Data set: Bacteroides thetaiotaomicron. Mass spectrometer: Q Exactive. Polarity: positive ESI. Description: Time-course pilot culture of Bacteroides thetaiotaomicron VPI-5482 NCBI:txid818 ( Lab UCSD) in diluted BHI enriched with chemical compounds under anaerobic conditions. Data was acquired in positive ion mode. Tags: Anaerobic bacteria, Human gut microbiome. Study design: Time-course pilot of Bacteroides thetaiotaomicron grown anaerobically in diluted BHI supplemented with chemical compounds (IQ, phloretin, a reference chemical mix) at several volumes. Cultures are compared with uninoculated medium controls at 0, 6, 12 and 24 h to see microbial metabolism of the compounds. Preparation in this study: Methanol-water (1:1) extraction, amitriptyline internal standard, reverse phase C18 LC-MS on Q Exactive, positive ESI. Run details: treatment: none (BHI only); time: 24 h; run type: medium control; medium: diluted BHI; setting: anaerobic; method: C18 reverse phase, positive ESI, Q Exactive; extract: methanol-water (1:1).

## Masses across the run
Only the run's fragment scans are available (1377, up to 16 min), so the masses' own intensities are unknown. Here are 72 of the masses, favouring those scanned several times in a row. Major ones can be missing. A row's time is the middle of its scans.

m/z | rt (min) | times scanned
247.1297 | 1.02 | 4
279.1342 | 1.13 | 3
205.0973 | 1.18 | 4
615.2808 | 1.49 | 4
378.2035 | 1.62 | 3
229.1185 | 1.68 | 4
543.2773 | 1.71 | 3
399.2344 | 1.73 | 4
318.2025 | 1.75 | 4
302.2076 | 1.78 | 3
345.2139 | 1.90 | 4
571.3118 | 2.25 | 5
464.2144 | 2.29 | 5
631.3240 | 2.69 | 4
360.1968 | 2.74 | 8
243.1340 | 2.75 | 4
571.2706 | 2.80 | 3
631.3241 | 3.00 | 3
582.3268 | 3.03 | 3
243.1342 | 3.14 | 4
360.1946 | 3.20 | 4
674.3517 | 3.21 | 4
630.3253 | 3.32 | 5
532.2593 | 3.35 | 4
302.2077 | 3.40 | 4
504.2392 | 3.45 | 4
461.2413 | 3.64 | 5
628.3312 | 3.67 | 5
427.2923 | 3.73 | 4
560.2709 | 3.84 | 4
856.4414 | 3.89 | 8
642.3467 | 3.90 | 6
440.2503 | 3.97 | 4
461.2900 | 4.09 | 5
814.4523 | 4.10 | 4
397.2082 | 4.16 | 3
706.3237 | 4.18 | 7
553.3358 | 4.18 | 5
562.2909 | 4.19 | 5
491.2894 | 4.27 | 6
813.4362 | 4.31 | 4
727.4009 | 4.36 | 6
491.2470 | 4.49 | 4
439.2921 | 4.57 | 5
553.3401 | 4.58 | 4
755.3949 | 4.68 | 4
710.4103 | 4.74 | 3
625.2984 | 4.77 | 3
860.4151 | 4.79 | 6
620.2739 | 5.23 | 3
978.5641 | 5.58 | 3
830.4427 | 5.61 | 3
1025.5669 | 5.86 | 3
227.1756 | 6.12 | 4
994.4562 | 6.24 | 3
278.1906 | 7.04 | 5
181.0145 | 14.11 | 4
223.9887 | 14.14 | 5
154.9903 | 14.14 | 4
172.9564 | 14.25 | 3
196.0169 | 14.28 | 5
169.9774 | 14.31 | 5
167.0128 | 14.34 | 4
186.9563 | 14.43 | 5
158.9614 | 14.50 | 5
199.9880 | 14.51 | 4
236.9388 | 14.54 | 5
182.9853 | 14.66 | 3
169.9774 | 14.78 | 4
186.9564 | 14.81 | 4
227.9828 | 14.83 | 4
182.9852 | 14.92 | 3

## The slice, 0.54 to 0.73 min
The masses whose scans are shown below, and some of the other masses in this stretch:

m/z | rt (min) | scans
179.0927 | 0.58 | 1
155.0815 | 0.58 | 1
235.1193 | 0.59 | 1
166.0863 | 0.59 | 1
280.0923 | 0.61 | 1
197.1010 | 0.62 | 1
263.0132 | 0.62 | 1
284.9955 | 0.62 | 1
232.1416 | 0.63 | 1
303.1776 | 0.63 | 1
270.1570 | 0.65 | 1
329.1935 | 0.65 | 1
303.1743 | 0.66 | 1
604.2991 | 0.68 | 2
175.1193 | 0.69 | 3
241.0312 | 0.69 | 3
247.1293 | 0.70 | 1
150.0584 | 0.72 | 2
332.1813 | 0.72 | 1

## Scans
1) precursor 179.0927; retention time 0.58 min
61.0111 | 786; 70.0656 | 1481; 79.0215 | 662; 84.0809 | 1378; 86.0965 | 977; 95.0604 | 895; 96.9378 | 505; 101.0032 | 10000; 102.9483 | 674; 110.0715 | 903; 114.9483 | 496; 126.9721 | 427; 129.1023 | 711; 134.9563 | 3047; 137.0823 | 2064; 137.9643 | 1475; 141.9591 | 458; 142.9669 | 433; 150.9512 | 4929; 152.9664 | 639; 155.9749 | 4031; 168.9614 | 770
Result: The ion is C8H11N4O+. A better scan would help confirm this. Much of the strong signal is not assigned to this ion.

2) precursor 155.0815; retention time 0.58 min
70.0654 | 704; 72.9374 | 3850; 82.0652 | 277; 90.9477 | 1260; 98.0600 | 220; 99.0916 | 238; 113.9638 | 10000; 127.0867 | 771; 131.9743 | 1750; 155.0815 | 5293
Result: The ion is C7H11N2O2+. Much of the strong signal is not assigned to this ion.

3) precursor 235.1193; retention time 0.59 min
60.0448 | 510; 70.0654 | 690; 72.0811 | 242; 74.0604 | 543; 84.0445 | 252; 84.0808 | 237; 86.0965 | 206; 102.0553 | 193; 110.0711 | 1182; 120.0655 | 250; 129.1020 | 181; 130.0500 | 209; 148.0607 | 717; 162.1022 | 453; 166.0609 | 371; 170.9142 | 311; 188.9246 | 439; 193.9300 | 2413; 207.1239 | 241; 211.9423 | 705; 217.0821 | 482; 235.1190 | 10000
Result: Assigned product ions: 110.0711 C5H8N3+, 70.0654 C4H8N+. The ion is C11H15N4O2+.

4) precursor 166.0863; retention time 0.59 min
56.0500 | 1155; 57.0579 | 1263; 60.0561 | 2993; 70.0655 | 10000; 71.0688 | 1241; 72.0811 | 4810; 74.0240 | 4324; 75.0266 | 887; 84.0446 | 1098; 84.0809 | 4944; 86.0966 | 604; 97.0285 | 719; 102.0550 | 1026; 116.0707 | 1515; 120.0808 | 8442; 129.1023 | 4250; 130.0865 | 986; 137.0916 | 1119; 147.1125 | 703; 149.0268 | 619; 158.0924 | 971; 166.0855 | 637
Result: Ion C9H12NO2+, likely [M+H]+ of C9H11NO2; structure open. (p = 0.81)

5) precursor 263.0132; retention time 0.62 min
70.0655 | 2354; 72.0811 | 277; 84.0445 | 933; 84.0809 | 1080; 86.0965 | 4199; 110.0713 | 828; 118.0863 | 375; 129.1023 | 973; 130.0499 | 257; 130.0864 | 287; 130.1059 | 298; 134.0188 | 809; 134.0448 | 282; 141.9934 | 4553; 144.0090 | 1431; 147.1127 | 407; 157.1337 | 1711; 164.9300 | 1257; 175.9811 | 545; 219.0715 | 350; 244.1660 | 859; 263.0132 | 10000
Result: [M+Na]+ of C6H12N2O4S2, probably Cystine, NC(CSSCC(N)C(=O)O)C(=O)O. (p = 0.77).
Structure candidates for C6H12N2O4S2 [M+Na]+, most likely first: Cystine, NC(CSSCC(N)C(=O)O)C(=O)O, p=0.77; something else, p=0.23

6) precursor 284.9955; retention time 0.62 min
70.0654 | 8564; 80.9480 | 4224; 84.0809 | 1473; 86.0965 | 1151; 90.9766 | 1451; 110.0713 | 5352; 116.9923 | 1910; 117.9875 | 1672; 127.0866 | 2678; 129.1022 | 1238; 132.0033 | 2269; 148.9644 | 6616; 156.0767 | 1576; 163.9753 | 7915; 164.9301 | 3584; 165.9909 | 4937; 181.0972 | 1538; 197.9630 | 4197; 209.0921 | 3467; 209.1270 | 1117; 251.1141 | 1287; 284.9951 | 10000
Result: Appears at about the same time as scan 5, and together they fit one molecule, C6H12N2O4S2, as [M+Na]+ there and [M+2Na-H]+ here. From this scan alone: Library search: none. No confident formula. Fragments with one fitting formula: 84.0809 C5H10N+, 70.0654 C4H8N+. Commonly read as 84.0809 (lysine or pipecolate immonium), 70.0654 (proline immonium), though other structures fit.

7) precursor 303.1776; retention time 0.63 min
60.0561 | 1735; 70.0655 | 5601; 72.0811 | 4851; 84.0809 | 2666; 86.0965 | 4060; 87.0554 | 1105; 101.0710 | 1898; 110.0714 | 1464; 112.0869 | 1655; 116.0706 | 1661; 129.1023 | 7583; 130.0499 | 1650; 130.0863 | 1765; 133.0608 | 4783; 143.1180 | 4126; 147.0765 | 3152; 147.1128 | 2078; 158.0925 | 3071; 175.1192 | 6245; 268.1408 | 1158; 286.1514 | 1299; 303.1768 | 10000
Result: The ion is C11H23N6O4+. A better scan would help confirm this. (p = 0.90)

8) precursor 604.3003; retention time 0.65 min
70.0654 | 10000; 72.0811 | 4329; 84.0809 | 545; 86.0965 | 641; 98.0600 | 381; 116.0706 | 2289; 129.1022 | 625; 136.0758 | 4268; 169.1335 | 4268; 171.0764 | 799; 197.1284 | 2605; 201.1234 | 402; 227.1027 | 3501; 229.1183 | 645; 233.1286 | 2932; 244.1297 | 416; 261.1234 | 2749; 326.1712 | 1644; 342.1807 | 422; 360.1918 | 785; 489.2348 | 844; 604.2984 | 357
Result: [M+H]+ of C29H41N5O9; probably beta-casochemotide-1, CC(C)C(NC(=O)C1CCCN1C(=O)C(N)Cc1ccc(O)cc1)C(=O)NC(CCC(=O)O)C(=O)N1CCCC1C(=O)O or a near isomer. (p = 0.76)

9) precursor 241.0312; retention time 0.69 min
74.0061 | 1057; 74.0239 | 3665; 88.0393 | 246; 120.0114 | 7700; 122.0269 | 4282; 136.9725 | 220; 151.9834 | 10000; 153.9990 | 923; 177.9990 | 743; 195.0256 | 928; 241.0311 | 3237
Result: Appears at about the same time as scan 5, and together they fit one molecule, C6H12N2O4S2, as [M+Na]+ there and [M+H]+ here. Assigned ions: 151.9834 C3H6NO2S2+, 120.0114 C3H6NO2S+. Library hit: Cystine; C6H12N2O4S2; [M+H]+; NC(CSSCC(N)C(=O)O)C(=O)O.

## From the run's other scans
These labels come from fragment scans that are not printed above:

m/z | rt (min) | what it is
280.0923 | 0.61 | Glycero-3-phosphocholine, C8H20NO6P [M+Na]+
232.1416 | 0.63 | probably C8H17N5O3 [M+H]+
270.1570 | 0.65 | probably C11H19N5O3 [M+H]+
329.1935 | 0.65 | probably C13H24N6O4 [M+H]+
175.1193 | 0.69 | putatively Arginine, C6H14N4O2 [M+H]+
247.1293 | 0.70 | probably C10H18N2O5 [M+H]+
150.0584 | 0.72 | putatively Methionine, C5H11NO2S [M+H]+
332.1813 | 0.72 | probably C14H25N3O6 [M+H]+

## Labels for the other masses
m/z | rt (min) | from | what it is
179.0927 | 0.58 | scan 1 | probably C8H11N4O+ (the spectrum may be mixed)
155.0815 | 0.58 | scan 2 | probably C7H11N2O2+ (the spectrum may be mixed)
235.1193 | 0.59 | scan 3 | probably C11H15N4O2+
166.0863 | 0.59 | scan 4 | probably C9H11NO2 [M+H]+
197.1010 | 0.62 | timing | probably [M+Na]+ of the molecule that gives 175.1193 (putatively Arginine)
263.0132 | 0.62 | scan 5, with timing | probably [M+Na]+ of the molecule that gives 241.0312 (putatively Cystine)
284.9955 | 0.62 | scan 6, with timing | probably [M+2Na-H]+ of the molecule that gives 241.0312 (putatively Cystine)
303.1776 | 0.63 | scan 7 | probably C11H23N6O4+
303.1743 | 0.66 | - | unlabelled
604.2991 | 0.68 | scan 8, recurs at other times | likely beta-casochemotide-1 or an isomer, C29H41N5O9 [M+H]+ (perhaps background, or a peak's tail)
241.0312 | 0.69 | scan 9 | putatively Cystine, C6H12N2O4S2 [M+H]+

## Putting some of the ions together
- At 0.69 min, 2 masses probably come from one molecule, putatively Arginine (C6H14N4O2): 175.1193 [M+H]+ and 197.1010 [M+Na]+.
- At 0.69 min, 3 masses probably come from one molecule, putatively Cystine (C6H12N2O4S2): 241.0312 [M+H]+, 263.0132 [M+Na]+ and 284.9955 [M+2Na-H]+.